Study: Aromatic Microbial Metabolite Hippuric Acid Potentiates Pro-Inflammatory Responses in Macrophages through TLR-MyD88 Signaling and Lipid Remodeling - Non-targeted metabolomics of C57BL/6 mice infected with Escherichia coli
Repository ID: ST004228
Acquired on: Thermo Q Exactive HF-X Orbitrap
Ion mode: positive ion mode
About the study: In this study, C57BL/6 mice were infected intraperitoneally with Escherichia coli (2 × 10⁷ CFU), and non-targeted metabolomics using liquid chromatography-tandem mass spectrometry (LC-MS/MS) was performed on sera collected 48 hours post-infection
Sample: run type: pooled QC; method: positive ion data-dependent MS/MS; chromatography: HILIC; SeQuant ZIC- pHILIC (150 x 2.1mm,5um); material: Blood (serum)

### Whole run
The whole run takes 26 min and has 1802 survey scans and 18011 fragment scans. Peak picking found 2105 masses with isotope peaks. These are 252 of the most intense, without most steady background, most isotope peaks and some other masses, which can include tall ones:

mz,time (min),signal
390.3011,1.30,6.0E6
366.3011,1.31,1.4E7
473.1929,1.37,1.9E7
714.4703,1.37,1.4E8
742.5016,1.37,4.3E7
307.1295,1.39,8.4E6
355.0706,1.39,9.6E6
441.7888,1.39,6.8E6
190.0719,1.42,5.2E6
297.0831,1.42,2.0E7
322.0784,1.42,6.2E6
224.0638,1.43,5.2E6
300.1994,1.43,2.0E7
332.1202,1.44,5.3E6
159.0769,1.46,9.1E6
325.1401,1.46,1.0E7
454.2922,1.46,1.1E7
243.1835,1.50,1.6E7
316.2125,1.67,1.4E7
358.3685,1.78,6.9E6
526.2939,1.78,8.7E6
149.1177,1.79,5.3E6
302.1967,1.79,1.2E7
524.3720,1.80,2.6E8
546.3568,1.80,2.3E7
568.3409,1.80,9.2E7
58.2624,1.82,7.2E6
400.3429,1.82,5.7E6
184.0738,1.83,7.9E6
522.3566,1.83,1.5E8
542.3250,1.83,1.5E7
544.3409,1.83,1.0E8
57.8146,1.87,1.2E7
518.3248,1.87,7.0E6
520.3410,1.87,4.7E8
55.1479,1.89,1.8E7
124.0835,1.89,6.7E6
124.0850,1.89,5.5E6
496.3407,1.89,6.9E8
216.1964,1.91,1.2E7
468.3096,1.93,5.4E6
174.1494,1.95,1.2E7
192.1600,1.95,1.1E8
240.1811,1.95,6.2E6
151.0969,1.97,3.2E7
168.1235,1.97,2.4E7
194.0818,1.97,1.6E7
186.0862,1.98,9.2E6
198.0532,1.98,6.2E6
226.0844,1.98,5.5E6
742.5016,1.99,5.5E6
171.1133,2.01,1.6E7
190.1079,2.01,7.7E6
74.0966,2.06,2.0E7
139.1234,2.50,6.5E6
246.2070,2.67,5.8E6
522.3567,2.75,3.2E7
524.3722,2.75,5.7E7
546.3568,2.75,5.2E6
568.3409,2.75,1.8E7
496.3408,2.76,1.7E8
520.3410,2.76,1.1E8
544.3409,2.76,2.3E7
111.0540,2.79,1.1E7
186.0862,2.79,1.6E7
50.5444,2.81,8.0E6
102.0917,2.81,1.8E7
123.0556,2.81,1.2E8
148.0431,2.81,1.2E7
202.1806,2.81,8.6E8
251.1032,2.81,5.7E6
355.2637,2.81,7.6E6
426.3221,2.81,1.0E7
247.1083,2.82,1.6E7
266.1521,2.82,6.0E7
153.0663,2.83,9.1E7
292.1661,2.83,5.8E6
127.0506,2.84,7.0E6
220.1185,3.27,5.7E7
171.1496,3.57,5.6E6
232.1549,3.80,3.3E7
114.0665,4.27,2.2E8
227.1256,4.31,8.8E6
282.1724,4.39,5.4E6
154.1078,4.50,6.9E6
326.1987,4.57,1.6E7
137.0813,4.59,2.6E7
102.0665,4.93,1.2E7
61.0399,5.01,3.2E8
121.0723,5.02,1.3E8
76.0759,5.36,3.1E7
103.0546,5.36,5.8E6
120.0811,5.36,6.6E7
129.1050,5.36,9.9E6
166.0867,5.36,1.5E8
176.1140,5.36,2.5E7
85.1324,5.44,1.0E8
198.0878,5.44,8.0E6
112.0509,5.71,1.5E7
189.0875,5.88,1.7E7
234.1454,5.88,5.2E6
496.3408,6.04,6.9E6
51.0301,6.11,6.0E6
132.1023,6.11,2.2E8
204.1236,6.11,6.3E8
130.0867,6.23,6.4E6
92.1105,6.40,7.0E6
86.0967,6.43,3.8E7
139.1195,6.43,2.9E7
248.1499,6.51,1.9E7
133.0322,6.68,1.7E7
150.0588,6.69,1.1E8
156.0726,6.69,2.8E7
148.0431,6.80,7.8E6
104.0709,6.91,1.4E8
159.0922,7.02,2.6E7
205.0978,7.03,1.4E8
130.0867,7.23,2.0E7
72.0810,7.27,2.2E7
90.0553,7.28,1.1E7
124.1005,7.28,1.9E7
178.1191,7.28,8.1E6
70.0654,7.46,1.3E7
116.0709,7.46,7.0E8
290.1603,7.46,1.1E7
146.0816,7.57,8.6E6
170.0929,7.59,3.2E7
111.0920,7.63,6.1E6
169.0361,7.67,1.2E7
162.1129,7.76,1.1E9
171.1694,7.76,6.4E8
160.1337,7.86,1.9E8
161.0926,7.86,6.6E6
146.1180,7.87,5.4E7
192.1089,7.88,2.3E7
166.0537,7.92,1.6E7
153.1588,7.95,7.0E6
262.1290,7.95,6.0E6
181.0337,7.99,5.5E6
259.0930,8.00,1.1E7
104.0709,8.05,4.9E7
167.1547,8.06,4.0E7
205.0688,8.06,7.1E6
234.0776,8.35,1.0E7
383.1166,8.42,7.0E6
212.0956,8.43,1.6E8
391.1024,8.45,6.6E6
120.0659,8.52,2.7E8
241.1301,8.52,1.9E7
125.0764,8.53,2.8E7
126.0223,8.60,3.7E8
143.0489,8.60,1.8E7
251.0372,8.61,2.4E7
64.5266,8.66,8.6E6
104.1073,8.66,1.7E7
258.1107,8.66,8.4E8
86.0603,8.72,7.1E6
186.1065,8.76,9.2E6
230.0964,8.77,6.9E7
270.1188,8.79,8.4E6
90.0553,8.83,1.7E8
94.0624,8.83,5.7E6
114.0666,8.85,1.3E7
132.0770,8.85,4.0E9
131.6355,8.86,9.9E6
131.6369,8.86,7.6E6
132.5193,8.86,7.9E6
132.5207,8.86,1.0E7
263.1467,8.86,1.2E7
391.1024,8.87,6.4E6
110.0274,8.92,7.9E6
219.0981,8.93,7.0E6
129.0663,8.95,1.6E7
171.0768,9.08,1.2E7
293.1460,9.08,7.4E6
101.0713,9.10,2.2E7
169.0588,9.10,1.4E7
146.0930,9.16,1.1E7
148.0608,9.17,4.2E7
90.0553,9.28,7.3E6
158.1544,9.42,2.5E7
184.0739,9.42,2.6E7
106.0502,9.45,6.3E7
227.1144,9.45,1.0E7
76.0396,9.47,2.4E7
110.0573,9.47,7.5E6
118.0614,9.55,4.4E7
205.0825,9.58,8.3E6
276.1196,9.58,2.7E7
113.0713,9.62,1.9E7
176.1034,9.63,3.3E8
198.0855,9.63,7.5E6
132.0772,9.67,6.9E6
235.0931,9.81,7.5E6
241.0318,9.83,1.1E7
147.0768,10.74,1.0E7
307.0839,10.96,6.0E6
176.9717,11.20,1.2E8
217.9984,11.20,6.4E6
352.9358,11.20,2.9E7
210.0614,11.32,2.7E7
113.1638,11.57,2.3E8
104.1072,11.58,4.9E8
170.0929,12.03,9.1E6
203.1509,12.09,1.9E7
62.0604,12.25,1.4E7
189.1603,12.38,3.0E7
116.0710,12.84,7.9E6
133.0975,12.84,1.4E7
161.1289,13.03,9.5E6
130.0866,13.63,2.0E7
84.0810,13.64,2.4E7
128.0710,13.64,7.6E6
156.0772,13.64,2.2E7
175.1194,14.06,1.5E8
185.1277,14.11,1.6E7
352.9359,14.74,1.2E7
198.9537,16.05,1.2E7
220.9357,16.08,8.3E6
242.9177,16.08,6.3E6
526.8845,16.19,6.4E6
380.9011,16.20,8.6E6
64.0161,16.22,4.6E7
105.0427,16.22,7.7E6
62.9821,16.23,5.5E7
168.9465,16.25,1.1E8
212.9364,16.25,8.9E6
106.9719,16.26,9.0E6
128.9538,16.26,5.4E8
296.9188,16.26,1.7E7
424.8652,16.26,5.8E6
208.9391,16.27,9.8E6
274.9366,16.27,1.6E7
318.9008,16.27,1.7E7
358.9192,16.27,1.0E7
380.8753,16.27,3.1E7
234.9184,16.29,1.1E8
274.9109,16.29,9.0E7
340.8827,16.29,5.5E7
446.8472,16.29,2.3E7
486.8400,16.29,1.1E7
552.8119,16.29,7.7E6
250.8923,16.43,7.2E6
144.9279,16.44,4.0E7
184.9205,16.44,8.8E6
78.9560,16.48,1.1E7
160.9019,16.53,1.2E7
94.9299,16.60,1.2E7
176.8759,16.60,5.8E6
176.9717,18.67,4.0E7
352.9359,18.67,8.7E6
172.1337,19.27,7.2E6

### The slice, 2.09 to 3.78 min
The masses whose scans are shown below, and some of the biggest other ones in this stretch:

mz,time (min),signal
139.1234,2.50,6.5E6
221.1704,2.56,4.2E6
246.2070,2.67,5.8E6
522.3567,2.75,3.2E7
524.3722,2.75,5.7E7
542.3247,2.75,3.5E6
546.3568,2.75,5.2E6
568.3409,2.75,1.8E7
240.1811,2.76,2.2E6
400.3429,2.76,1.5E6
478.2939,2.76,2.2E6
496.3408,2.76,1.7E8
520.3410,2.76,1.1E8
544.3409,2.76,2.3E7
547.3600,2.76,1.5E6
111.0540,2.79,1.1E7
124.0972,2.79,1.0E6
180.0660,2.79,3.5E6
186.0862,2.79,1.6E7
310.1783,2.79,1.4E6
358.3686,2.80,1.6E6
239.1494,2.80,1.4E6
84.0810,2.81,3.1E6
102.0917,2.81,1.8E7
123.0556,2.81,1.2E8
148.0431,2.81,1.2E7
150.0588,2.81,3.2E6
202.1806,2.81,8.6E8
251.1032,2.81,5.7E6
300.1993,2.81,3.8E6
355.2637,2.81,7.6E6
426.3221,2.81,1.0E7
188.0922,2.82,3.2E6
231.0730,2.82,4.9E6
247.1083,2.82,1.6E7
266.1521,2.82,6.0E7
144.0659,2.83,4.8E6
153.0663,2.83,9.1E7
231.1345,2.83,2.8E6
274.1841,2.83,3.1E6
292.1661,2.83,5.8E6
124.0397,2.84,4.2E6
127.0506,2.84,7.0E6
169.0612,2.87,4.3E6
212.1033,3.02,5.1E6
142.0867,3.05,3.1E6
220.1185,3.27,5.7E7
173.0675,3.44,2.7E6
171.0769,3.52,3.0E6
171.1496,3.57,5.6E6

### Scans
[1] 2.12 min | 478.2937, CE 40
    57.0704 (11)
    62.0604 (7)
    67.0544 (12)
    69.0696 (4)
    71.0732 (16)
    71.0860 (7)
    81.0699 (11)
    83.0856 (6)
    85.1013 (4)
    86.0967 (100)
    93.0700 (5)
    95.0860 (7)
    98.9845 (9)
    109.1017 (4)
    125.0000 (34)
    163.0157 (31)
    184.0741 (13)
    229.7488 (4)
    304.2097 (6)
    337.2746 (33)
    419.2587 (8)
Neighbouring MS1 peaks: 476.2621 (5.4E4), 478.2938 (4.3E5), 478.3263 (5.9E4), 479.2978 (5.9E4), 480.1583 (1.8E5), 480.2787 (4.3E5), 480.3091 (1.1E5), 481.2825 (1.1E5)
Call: Ion formula probably C23H45NO7P+. Class: Glycerophospholipids.
Peak formulas, by exact mass:
337.2746 = C21H37O3+
184.0741 = C5H15NO4P+
163.0157 = C5H8O4P+
125.0000 = C2H6O4P+
109.1017 = C8H13+
98.9845 = H4O4P+
95.0860 = C7H11+
93.0700 = C7H9+
86.0967 = C5H12N+
85.1013 = C6H13+
83.0856 = C6H11+
81.0699 = C6H9+
71.0860 = C5H11+
67.0544 = C5H7+
62.0604 = C2H8NO+
57.0704 = C4H9+

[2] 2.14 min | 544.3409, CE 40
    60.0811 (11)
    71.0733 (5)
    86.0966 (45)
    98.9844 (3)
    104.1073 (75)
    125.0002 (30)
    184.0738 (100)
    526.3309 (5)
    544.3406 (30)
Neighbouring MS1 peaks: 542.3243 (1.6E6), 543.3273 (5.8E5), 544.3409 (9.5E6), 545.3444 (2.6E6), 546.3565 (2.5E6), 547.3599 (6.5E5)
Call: A weak lead: LPC 20:4, C28H50NO7P, [M+H]+.
Peak formulas, by exact mass:
544.3406 = C28H51NO7P+ (precursor)
526.3309 = C28H49NO6P+ (loss of H2O)
184.0738 = C5H15NO4P+
125.0002 = C2H6O4P+
104.1073 = C5H14NO+
86.0966 = C5H12N+
60.0811 = C3H10N+

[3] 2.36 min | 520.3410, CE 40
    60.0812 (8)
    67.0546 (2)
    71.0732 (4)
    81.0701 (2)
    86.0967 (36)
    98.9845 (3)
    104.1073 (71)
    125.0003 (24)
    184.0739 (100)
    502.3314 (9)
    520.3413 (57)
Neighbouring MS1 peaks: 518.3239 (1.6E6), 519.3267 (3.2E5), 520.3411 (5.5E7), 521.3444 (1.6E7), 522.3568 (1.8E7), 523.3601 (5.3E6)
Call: Fragments are those of a lysophosphatidylcholine. Mass fits LPC 18:2, C26H50NO7P, as [M+H]+.
Peak formulas, by exact mass:
520.3413 = C26H51NO7P+ (precursor)
502.3314 = C26H49NO6P+ (loss of H2O)
184.0739 = C5H15NO4P+
125.0003 = C2H6O4P+
104.1073 = C5H14NO+
86.0967 = C5H12N+
60.0812 = C3H10N+

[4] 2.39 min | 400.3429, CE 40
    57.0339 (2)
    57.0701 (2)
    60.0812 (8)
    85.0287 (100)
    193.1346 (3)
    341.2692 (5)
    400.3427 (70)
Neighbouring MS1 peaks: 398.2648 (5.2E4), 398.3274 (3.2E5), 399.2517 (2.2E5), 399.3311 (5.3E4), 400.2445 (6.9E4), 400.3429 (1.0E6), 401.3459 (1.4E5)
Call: The ion is C23H46NO4+. Class: Fatty Acyls.
Peak formulas, by exact mass:
400.3427 = C23H46NO4+ (precursor)
341.2692 = C20H37O4+ (loss of C3H9N)
85.0287 = C4H5O2+
60.0812 = C3H10N+

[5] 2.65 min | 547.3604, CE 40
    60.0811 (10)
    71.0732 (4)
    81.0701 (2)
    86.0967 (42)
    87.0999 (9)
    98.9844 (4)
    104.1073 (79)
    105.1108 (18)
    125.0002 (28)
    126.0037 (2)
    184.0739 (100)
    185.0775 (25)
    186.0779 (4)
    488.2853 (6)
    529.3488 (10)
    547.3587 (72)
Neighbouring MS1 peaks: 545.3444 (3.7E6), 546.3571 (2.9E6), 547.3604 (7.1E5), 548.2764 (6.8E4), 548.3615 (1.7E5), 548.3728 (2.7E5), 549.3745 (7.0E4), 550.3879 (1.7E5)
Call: A weak lead: LPC 20:3, C28H52NO7P, [M+H]+. The selected precursor is its M+1 isotope peak.

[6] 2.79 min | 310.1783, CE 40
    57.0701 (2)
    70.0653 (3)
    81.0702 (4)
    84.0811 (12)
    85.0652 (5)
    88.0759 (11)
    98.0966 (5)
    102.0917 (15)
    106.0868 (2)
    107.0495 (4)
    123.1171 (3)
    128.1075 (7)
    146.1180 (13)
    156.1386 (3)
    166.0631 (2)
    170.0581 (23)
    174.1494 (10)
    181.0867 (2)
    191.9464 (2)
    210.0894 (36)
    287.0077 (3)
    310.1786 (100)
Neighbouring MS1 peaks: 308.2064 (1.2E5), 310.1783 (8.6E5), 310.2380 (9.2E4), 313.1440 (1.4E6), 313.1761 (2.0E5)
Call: Tentative formulas, best first: C13H29NO5P+, score 0.63. If C13H29NO5P+: fragment formulas: 210.0894 C7H17NO4P+, 174.1494 C9H20NO2+, 170.0581 C4H13NO4P+, 166.0631 C5H13NO3P+, 156.1386 C9H18NO+, 146.1180 C7H16NO2+, 128.1075 C7H14NO+, 123.1171 C9H15+, 107.0495 C7H7O+, 106.0868 C4H12NO2+, 102.0917 C5H12NO+, 98.0966 C6H12N+, 88.0759 C4H10NO+, 85.0652 C5H9O+, 84.0811 C5H10N+, 81.0702 C6H9+, 70.0653 C4H8N+, 57.0701 C4H9+. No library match.

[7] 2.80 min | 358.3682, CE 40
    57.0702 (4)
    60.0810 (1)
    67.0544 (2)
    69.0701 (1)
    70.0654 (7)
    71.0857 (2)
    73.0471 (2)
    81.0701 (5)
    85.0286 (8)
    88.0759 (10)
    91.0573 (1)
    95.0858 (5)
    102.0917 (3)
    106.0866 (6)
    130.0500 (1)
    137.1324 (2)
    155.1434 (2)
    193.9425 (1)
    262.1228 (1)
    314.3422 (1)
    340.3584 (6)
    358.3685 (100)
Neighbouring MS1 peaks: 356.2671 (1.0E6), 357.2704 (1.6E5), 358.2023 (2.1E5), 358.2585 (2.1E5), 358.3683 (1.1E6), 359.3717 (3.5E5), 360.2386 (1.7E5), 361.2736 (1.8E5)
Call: Ion formula probably C22H48NO2+.
Peak formulas, by exact mass:
358.3685 = C22H48NO2+ (precursor)
340.3584 = C22H46NO+ (loss of H2O)
314.3422 = C20H44NO+ (loss of C2H4O)
155.1434 = C10H19O+
137.1324 = C10H17+
106.0866 = C4H12NO2+
102.0917 = C5H12NO+
95.0858 = C7H11+
88.0759 = C4H10NO+
81.0701 = C6H9+
71.0857 = C5H11+
70.0654 = C4H8N+
69.0701 = C5H9+
67.0544 = C5H7+
60.0810 = C3H10N+
57.0702 = C4H9+
Structure candidates for C22H47NO2 [M+H]+, most likely first:
Stearyldiethanolamine, CCCCCCCCCCCCCCCCCCN(CCO)CCO 0.14
other 0.86

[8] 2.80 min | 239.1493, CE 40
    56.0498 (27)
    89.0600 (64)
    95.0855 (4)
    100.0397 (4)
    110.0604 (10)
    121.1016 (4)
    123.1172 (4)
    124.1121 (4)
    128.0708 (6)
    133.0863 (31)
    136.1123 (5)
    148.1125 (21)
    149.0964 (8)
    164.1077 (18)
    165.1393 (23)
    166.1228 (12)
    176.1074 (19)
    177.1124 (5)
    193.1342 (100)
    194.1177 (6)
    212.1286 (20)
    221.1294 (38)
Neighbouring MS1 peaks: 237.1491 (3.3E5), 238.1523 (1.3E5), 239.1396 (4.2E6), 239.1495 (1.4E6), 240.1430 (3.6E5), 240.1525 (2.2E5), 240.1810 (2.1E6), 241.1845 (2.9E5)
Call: By mass alone: 166.1228 C10H16NO+, 165.1393 C10H17N2+, 164.1077 C10H14NO+, 133.0863 C6H13O3+, 128.0708 C6H10NO2+, 110.0604 C6H8NO+, 89.0600 C4H9O2+, 56.0498 C3H6N+. No formula scored well. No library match. The spectrum may be mixed.

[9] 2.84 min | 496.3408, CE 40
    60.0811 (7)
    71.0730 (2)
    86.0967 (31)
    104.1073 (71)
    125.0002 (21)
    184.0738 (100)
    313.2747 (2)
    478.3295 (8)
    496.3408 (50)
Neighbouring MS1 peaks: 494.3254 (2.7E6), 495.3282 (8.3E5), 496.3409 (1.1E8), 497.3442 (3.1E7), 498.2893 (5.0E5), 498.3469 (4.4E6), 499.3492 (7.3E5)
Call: LPC 16:0, C24H50NO7P, [M+H]+; lysophosphatidylcholine by its class-specific fragments. The spectrum gives chain length, not branching or attachment site.
Peak formulas, by exact mass:
496.3408 = C24H51NO7P+ (precursor)
478.3295 = C24H49NO6P+ (loss of H2O)
184.0738 = C5H15NO4P+
125.0002 = C2H6O4P+
104.1073 = C5H14NO+
86.0967 = C5H12N+
60.0811 = C3H10N+

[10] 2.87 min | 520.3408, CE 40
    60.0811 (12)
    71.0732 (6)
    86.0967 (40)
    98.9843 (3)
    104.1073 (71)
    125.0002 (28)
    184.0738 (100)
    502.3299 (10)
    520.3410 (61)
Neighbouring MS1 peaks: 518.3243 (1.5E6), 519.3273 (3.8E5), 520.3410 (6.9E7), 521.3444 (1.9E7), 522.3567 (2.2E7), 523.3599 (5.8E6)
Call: Lipid: LPC 18:2 (C26H50NO7P, [M+H]+).
Peak formulas, by exact mass:
520.3410 = C26H51NO7P+ (precursor)
502.3299 = C26H49NO6P+ (loss of H2O)
184.0738 = C5H15NO4P+
125.0002 = C2H6O4P+
104.1073 = C5H14NO+
86.0967 = C5H12N+
60.0811 = C3H10N+

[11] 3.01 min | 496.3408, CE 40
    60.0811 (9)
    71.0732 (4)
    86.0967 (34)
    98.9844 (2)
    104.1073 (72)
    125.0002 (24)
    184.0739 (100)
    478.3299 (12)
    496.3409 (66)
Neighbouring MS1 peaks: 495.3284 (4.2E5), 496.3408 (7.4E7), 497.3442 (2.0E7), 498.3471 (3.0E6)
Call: Fragments are those of a lysophosphatidylcholine. Mass fits LPC 16:0, C24H50NO7P, as [M+H]+.
Peak formulas, by exact mass:
496.3409 = C24H51NO7P+ (precursor)
478.3299 = C24H49NO6P+ (loss of H2O)
184.0739 = C5H15NO4P+
125.0002 = C2H6O4P+
104.1073 = C5H14NO+
86.0967 = C5H12N+
60.0811 = C3H10N+

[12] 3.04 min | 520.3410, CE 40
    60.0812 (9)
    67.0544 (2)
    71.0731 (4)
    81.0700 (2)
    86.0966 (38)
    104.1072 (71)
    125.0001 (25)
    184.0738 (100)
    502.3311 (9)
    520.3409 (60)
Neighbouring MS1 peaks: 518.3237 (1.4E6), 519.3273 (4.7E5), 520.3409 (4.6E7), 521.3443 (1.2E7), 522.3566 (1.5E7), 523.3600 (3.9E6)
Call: Level 3: LPC 18:2 | C26H50NO7P | [M+H]+.
Peak formulas, by exact mass:
520.3409 = C26H51NO7P+ (precursor)
502.3311 = C26H49NO6P+ (loss of H2O)
184.0738 = C5H15NO4P+
125.0001 = C2H6O4P+
104.1072 = C5H14NO+
86.0966 = C5H12N+
60.0812 = C3H10N+

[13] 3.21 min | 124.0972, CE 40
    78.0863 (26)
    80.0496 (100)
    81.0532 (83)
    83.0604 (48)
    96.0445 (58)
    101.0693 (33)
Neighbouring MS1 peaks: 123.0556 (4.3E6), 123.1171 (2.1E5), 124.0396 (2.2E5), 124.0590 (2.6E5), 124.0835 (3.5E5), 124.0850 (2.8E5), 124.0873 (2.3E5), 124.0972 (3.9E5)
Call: Ion formula probably C4H14NO3+. This ion alone may not settle the call. The spectrum may be mixed.

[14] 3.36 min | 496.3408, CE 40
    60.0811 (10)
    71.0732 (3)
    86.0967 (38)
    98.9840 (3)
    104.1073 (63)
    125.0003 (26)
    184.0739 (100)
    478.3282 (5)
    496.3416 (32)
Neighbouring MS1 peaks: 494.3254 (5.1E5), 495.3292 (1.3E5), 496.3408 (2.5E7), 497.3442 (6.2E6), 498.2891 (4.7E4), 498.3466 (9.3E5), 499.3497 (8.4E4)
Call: [M+H]+ of LPC 16:0, C24H50NO7P (rule-based lipid annotation).
Peak formulas, by exact mass:
496.3416 = C24H51NO7P+ (precursor)
184.0739 = C5H15NO4P+
125.0003 = C2H6O4P+
104.1073 = C5H14NO+
86.0967 = C5H12N+
60.0811 = C3H10N+

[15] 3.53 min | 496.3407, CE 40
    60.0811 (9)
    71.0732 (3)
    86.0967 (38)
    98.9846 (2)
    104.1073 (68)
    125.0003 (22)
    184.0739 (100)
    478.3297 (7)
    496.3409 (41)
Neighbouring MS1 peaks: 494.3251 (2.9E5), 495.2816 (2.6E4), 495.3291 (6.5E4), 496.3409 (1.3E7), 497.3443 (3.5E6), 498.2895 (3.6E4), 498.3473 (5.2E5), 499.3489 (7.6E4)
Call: Level 3: LPC 16:0 | C24H50NO7P | [M+H]+. The spectrum gives chain length, not branching or attachment site.
Peak formulas, by exact mass:
496.3409 = C24H51NO7P+ (precursor)
478.3297 = C24H49NO6P+ (loss of H2O)
184.0739 = C5H15NO4P+
125.0003 = C2H6O4P+
104.1073 = C5H14NO+
86.0967 = C5H12N+
60.0811 = C3H10N+

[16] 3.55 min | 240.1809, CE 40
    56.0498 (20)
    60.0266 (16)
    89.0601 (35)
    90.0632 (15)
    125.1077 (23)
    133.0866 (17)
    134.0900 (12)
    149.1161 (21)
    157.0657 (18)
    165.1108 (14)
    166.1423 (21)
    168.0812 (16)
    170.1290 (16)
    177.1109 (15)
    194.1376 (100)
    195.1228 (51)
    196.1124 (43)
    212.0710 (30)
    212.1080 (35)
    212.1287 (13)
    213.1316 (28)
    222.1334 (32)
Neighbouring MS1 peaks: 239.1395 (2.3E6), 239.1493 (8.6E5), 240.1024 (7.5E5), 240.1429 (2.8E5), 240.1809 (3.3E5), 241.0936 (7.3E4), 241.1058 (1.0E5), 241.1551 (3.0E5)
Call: Ion formula probably C10H26NO5+. The call may need more than this one scan. The spectrum may be mixed.

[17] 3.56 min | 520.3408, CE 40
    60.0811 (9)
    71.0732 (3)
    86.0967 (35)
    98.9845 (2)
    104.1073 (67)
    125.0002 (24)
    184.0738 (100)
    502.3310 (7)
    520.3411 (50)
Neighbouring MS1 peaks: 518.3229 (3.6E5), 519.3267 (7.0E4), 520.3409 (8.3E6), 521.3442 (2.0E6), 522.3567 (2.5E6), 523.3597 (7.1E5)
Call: Level 3: LPC 18:2 | C26H50NO7P | [M+H]+.
Peak formulas, by exact mass:
520.3411 = C26H51NO7P+ (precursor)
502.3310 = C26H49NO6P+ (loss of H2O)
184.0738 = C5H15NO4P+
125.0002 = C2H6O4P+
104.1073 = C5H14NO+
86.0967 = C5H12N+
60.0811 = C3H10N+

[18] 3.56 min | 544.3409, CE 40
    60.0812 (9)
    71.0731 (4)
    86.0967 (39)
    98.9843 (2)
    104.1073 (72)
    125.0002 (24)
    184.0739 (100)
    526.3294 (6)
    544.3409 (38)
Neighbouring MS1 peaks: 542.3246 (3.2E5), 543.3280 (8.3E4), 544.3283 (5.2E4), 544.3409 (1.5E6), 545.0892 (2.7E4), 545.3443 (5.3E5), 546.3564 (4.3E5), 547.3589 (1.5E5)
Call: A weak lead: LPC 20:4, C28H50NO7P, [M+H]+.
Peak formulas, by exact mass:
544.3409 = C28H51NO7P+ (precursor)
526.3294 = C28H49NO6P+ (loss of H2O)
184.0739 = C5H15NO4P+
125.0002 = C2H6O4P+
104.1073 = C5H14NO+
86.0967 = C5H12N+
60.0812 = C3H10N+

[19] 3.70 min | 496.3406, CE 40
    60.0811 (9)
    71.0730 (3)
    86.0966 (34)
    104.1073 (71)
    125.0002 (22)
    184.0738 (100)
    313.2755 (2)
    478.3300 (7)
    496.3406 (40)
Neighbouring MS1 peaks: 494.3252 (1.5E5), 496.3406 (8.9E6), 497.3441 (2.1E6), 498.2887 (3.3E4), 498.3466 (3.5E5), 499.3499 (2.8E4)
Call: LPC 16:0, C24H50NO7P, [M+H]+; lysophosphatidylcholine by its class-specific fragments.
Peak formulas, by exact mass:
496.3406 = C24H51NO7P+ (precursor)
478.3300 = C24H49NO6P+ (loss of H2O)
184.0738 = C5H15NO4P+
125.0002 = C2H6O4P+
104.1073 = C5H14NO+
86.0966 = C5H12N+
60.0811 = C3H10N+

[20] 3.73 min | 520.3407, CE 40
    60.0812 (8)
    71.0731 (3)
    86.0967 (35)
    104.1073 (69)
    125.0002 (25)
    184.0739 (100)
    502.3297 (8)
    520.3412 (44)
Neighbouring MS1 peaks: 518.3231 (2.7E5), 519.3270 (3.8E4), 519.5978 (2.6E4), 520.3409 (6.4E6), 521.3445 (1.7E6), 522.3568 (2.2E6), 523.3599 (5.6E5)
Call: [M+H]+ of LPC 18:2, C26H50NO7P (rule-based lipid annotation).
Peak formulas, by exact mass:
520.3412 = C26H51NO7P+ (precursor)
502.3297 = C26H49NO6P+ (loss of H2O)
184.0739 = C5H15NO4P+
125.0002 = C2H6O4P+
104.1073 = C5H14NO+
86.0967 = C5H12N+
60.0812 = C3H10N+

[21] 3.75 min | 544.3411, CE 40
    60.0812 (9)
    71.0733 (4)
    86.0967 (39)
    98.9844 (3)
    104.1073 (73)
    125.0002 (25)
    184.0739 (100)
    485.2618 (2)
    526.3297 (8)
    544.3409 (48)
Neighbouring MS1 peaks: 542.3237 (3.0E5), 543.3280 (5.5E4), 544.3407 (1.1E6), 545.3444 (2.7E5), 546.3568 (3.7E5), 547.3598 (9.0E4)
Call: A weak lead: LPC 20:4, C28H50NO7P, [M+H]+.
Peak formulas, by exact mass:
544.3409 = C28H51NO7P+ (precursor)
526.3297 = C28H49NO6P+ (loss of H2O)
184.0739 = C5H15NO4P+
125.0002 = C2H6O4P+
104.1073 = C5H14NO+
86.0967 = C5H12N+
60.0812 = C3H10N+

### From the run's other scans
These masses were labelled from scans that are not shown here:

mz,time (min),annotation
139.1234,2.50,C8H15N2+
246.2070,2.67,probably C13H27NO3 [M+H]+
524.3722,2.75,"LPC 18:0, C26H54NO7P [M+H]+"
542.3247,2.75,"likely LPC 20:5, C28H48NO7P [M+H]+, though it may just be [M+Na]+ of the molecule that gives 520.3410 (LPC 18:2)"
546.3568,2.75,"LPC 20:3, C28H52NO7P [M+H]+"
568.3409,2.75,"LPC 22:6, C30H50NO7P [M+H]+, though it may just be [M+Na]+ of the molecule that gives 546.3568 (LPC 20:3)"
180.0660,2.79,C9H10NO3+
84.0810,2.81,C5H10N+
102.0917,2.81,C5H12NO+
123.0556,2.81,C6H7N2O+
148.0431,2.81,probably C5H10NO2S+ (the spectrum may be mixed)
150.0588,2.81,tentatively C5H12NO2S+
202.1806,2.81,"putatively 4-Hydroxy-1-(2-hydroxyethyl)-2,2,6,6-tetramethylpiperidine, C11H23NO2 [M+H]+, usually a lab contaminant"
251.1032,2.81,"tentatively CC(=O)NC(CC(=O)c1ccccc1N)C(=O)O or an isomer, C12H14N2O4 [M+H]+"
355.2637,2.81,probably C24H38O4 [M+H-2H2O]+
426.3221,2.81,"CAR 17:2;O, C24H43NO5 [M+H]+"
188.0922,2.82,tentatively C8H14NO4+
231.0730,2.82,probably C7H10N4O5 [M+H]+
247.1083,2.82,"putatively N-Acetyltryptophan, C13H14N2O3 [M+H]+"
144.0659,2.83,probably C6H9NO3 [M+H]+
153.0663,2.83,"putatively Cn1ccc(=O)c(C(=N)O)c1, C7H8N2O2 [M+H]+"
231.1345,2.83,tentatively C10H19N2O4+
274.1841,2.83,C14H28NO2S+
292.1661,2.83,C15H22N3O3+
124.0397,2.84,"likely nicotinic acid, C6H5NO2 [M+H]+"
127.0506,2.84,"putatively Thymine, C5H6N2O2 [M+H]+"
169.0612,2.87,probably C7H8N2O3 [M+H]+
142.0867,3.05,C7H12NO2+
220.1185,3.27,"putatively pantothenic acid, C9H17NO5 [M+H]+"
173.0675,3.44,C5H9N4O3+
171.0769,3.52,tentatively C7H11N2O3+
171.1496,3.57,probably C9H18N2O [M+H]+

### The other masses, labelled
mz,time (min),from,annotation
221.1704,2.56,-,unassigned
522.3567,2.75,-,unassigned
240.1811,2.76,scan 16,tentatively C10H26NO5+ (the spectrum may be mixed)
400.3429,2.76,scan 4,C23H46NO4+
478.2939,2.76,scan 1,tentatively C23H45NO7P+
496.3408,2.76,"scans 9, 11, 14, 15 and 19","LPC 16:0, C24H50NO7P [M+H]+"
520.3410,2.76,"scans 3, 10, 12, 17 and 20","LPC 18:2, C26H50NO7P [M+H]+"
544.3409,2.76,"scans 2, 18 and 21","tentatively LPC 20:4, C28H50NO7P [M+H]+"
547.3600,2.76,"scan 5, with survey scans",probably an isotope peak of 546.3568
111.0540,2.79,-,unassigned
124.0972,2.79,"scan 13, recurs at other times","tentatively C4H14NO3+ (the spectrum may be mixed) (perhaps background, or a peak's tail)"
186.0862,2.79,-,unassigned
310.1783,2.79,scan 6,unassigned
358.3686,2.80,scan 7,tentatively C22H48NO2+
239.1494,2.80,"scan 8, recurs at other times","unassigned (perhaps background, or a peak's tail)"
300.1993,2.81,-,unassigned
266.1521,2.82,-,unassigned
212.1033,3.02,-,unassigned